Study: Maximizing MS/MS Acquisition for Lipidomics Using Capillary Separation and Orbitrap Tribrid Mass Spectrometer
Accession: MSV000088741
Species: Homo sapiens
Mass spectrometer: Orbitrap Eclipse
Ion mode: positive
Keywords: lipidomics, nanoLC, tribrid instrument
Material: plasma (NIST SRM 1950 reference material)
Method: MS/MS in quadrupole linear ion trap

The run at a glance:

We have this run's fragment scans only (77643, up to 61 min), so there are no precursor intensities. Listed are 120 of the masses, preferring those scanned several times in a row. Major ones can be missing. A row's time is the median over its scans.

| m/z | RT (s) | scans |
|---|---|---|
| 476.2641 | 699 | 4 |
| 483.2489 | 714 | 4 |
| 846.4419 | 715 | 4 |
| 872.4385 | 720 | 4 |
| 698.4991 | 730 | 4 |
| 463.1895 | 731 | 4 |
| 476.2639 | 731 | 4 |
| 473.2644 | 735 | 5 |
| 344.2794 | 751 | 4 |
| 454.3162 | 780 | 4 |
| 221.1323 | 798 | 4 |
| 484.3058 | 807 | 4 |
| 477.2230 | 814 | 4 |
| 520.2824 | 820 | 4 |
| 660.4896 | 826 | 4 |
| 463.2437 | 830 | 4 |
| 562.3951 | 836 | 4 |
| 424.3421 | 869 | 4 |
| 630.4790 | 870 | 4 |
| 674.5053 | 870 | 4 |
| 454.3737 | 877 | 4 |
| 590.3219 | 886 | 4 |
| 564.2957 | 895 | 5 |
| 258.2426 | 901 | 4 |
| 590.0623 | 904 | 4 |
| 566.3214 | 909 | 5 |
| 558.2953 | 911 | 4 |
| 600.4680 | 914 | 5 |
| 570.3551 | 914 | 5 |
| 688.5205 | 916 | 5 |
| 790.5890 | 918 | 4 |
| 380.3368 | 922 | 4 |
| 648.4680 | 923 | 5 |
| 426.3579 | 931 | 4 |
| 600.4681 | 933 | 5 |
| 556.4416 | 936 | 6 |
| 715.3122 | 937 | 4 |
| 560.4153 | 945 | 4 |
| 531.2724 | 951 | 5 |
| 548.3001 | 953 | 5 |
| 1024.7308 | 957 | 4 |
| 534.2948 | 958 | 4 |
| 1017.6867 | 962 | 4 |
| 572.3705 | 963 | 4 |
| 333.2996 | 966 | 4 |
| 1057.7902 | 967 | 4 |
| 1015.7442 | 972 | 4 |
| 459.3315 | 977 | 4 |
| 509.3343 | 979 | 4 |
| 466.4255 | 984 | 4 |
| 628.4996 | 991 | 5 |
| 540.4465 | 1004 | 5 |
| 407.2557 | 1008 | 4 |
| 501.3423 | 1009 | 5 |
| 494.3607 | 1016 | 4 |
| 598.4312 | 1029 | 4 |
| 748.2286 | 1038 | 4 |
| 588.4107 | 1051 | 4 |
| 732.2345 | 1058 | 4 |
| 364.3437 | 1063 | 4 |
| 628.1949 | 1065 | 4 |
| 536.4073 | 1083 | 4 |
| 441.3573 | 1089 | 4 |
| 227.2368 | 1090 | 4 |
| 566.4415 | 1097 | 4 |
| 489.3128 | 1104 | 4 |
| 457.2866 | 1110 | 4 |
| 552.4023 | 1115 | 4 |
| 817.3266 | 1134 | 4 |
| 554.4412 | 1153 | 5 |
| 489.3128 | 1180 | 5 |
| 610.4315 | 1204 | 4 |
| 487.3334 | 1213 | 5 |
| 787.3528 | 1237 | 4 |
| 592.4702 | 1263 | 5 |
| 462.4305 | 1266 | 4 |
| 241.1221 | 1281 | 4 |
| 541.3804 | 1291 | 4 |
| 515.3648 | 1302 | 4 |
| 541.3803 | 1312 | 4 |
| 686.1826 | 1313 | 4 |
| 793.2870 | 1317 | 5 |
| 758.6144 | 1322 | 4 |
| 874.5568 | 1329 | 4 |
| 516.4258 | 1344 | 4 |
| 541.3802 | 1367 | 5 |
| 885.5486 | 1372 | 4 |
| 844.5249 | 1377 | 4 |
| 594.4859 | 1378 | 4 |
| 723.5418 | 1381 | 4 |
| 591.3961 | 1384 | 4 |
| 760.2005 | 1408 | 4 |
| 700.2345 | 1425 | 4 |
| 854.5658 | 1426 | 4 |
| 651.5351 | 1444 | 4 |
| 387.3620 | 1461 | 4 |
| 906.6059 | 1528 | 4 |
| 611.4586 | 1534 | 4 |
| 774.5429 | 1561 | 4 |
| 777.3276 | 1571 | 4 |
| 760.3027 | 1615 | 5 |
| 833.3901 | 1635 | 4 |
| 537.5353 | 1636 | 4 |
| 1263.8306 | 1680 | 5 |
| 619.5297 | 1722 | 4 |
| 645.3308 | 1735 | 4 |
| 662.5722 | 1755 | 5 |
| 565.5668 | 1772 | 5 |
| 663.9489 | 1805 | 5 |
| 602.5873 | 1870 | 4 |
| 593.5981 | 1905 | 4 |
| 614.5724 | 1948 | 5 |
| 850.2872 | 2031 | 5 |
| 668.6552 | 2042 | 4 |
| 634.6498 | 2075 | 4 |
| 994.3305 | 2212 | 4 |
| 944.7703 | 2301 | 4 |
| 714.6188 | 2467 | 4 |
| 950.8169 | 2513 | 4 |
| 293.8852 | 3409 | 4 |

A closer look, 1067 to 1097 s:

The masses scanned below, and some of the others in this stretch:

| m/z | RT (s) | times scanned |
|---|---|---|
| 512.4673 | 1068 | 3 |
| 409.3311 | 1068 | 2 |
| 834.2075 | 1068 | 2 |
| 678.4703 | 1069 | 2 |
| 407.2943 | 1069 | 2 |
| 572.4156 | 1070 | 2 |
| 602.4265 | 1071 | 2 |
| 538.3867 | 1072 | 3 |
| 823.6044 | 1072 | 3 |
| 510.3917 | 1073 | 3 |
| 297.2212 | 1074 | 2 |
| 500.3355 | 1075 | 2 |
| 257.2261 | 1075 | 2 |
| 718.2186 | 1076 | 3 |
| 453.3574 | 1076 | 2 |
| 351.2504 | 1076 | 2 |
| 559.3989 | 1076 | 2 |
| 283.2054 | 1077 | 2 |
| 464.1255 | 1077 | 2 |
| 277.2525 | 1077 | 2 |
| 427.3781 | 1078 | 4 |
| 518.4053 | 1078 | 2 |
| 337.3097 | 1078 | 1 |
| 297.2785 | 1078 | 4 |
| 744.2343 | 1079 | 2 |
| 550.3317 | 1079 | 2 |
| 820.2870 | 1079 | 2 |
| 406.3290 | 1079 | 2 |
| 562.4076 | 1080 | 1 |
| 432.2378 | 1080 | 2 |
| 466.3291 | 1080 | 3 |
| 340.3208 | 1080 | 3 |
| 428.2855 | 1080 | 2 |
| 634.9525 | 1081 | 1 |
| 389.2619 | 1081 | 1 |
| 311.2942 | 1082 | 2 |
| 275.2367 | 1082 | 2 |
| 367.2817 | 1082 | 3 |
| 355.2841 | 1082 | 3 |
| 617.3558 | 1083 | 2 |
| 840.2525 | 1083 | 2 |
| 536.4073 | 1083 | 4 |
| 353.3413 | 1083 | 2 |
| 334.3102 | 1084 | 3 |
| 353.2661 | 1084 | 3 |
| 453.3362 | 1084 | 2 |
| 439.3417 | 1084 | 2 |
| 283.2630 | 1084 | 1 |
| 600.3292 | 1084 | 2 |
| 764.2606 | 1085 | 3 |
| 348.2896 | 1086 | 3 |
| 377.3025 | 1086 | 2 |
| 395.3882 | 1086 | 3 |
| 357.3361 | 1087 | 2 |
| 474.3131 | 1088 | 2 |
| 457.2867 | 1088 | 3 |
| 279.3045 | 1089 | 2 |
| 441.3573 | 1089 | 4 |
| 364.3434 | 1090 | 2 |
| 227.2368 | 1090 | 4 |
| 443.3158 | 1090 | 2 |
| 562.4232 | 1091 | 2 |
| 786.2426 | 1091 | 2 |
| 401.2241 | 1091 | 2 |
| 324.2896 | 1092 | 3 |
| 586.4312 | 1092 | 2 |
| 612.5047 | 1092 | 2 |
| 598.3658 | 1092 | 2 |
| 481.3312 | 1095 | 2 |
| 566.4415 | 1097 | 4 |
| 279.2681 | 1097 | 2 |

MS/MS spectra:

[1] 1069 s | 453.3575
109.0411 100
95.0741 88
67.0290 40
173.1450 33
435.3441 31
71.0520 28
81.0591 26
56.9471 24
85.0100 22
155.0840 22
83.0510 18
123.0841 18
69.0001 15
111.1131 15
Ion formula probably C27H49O5+.

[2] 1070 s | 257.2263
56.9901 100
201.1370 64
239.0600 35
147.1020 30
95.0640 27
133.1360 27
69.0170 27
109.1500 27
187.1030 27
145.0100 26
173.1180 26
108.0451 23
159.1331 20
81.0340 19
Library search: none. No formula scored well.

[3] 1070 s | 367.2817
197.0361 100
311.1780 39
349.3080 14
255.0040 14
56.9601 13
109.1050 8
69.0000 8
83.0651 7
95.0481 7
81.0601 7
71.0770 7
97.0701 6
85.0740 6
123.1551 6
Ion formula probably C20H40NaO4+.

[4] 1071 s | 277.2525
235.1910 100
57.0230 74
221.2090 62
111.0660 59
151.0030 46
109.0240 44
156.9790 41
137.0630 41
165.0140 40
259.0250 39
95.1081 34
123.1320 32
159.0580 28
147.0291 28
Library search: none. No formula scored well.

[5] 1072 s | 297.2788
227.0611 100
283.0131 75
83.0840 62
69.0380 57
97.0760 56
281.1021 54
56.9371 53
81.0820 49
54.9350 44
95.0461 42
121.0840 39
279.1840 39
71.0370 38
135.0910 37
The ion is C19H37O2+. A better scan would help confirm this. Some main peaks are unassigned, so the spectrum may be mixed.

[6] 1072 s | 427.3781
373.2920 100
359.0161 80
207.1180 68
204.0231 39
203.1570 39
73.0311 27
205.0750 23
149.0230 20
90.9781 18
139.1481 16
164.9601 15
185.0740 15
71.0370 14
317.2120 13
The ion is C26H51O4+. A better scan would help confirm this. Some main peaks are unassigned, so the spectrum may be mixed.

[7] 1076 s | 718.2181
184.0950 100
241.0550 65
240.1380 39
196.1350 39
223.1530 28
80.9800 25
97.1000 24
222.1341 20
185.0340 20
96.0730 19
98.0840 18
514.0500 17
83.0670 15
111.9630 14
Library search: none. No formula scored well.

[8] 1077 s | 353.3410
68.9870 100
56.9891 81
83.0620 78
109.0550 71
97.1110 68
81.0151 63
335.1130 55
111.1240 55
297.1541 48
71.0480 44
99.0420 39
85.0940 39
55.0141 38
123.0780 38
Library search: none. No formula scored well.

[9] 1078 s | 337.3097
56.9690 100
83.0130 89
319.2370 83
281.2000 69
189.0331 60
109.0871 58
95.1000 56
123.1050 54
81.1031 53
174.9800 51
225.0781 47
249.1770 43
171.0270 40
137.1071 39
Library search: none. No formula scored well.

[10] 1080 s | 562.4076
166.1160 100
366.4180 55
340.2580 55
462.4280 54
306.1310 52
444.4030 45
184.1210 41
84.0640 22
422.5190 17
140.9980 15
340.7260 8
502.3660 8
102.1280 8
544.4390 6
Ion C31H57NNaO6+, likely [M+Na]+ of C31H57NO6; structure open. Class: Fatty Acyls. A better scan would help confirm this.
Possible structures for C31H57NO6 [M+Na]+ (probability): 0.15 CCCCCCCCCCCCCCCC(=O)OCCN1C(C)(C)CC(OC(=O)CCC(=O)O)CC1(C)C (in silico); 0.85 not listed
Peak assignments: 102.1280 C6H16N+; 306.1310 C14H21NNaO5+; 444.4030 C26H54NO4+

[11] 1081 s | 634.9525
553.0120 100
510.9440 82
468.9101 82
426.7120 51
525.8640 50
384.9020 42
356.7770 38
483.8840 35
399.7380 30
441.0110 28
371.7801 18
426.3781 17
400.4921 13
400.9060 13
Likely inorganic or metal-containing ion.

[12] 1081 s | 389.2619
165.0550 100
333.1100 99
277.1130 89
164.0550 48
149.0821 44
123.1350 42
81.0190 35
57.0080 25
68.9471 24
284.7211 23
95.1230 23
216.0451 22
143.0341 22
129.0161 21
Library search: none. No formula scored well.

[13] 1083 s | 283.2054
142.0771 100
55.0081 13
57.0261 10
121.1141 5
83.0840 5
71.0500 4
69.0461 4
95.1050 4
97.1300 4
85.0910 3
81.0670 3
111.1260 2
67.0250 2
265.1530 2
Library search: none. Tentative formulas, best first: C20H27O+ 0.08.

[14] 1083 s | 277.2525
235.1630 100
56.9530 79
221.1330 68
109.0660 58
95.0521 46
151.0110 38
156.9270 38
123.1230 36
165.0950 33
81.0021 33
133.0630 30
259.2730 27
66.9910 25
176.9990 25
The ion is C19H33O+. A better scan would help confirm this. Some main peaks are unassigned, so the spectrum may be mixed.

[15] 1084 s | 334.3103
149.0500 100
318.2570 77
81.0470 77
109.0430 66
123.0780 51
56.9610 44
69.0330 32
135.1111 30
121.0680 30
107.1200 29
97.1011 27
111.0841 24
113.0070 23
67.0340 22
Ion formula probably C22H40NO+. Some main peaks are unassigned, so the spectrum may be mixed.

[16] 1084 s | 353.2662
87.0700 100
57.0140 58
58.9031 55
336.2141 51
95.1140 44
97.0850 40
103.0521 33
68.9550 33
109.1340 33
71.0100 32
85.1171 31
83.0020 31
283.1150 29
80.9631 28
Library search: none. No formula scored well.

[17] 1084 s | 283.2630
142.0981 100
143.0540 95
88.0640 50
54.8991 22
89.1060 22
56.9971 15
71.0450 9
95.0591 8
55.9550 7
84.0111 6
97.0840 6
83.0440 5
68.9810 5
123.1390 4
Ion formula probably C18H35O2+. Some main peaks are unassigned, so the spectrum may be mixed.

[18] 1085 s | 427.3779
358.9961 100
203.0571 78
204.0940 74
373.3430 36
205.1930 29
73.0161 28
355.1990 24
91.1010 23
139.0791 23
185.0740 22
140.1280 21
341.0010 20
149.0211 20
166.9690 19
The ion is C26H51O4+. A better scan would help confirm this. Some main peaks are unassigned, so the spectrum may be mixed.

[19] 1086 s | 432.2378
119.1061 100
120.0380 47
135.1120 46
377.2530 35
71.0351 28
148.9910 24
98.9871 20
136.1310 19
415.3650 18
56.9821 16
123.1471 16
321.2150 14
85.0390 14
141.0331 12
Ion formula probably C24H34NO6+. Some main peaks are unassigned, so the spectrum may be mixed.

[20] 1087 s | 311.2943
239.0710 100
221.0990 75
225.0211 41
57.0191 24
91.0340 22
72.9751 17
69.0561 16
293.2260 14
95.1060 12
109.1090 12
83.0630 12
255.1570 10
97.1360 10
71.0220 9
Ion formula probably C20H39O2+. Some main peaks are unassigned, so the spectrum may be mixed.

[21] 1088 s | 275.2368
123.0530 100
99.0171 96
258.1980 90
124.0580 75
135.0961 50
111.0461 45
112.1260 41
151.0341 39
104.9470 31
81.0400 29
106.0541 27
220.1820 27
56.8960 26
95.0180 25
Ion formula probably C19H31O+. Some main peaks are unassigned, so the spectrum may be mixed.

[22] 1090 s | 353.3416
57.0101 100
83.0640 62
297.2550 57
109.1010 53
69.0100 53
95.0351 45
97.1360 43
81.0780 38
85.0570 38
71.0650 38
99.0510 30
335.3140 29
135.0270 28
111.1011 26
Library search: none. No formula scored well.

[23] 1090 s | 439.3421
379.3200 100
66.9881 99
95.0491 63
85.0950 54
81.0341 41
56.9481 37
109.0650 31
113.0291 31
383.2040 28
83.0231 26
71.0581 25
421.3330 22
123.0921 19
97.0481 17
Ion formula probably C26H47O5+.

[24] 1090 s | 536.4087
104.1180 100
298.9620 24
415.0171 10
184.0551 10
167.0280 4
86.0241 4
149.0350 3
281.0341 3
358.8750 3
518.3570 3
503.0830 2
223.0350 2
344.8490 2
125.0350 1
Ion formula probably C28H59NO6P+. A better scan would help confirm this. Some main peaks are unassigned, so the spectrum may be mixed.

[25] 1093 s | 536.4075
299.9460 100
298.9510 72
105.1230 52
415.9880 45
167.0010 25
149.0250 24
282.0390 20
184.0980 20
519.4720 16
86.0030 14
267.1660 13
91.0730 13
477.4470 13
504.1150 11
The ion is C28H59NO6P+. A better scan would help confirm this. Some main peaks are unassigned, so the spectrum may be mixed.

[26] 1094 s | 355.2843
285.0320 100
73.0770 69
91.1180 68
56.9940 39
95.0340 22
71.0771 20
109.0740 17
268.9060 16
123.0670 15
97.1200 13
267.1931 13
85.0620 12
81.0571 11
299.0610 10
The ion is C21H39O4+. A better scan would help confirm this. Some main peaks are unassigned, so the spectrum may be mixed.

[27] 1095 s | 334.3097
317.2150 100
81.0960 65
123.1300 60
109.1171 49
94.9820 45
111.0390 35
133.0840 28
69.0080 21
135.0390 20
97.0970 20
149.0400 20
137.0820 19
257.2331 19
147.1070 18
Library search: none. No formula scored well.

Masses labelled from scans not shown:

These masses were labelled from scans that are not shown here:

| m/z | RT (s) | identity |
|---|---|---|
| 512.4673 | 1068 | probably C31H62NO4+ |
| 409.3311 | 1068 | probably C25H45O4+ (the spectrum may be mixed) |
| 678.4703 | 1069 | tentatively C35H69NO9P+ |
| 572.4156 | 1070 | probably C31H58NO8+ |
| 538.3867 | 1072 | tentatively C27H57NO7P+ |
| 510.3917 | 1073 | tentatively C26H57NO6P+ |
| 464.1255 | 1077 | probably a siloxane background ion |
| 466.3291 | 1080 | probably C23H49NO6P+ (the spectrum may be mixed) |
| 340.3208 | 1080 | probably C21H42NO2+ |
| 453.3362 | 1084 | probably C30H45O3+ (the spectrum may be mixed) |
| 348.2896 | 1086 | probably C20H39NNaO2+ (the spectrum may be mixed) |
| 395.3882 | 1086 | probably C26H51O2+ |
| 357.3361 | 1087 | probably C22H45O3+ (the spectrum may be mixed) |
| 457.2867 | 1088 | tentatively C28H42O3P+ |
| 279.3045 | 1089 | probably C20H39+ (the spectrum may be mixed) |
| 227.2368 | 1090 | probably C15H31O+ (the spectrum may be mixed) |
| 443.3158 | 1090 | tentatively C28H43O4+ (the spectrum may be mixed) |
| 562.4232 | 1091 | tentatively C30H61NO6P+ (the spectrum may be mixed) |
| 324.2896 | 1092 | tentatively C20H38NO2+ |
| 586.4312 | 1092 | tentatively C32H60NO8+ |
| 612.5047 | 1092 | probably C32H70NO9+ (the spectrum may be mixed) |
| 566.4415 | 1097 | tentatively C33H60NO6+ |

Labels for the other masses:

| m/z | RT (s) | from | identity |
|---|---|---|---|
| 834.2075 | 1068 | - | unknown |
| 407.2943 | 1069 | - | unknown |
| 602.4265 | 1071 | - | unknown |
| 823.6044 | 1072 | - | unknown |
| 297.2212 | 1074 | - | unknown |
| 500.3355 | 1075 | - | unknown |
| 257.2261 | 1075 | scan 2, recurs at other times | unknown (perhaps background, or a peak's tail) |
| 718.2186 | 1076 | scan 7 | unknown |
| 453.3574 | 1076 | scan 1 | tentatively C27H49O5+ |
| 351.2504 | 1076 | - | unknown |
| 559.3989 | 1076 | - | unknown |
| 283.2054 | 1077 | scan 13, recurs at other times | unknown (perhaps background, or a peak's tail) |
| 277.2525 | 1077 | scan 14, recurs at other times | probably C19H33O+ (the spectrum may be mixed) (perhaps background, or a peak's tail) |
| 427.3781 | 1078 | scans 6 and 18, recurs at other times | probably C26H51O4+ (the spectrum may be mixed) (perhaps background, or a peak's tail) |
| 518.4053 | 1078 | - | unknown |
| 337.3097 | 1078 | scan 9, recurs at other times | unknown (perhaps background, or a peak's tail) |
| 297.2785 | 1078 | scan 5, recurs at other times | probably C19H37O2+ (the spectrum may be mixed) (perhaps background, or a peak's tail) |
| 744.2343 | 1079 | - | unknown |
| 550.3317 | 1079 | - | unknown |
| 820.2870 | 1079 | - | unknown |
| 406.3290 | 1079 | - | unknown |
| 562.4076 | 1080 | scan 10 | probably C31H57NO6 [M+Na]+ |
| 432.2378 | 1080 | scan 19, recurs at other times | tentatively C24H34NO6+ (the spectrum may be mixed) (perhaps background, or a peak's tail) |
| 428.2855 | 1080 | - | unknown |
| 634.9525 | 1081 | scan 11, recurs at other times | probably an inorganic or metal-containing ion (perhaps background, or a peak's tail) |
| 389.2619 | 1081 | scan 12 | unknown |
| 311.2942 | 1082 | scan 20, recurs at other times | tentatively C20H39O2+ (the spectrum may be mixed) (perhaps background, or a peak's tail) |
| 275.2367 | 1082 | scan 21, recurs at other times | tentatively C19H31O+ (the spectrum may be mixed) (perhaps background, or a peak's tail) |
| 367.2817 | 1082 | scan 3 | tentatively C20H40NaO4+ |
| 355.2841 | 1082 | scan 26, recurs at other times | probably C21H39O4+ (the spectrum may be mixed) (perhaps background, or a peak's tail) |
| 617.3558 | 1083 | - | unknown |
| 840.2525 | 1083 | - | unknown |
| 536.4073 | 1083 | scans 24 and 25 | tentatively C28H59NO6P+ (the spectrum may be mixed) |
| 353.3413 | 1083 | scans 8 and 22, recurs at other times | unknown (perhaps background, or a peak's tail) |
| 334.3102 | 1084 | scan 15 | tentatively C22H40NO+ (the spectrum may be mixed) |
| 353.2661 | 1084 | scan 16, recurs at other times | unknown (perhaps background, or a peak's tail) |
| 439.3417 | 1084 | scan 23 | tentatively C26H47O5+ |
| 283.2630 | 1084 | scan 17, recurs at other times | tentatively C18H35O2+ (the spectrum may be mixed) (perhaps background, or a peak's tail) |
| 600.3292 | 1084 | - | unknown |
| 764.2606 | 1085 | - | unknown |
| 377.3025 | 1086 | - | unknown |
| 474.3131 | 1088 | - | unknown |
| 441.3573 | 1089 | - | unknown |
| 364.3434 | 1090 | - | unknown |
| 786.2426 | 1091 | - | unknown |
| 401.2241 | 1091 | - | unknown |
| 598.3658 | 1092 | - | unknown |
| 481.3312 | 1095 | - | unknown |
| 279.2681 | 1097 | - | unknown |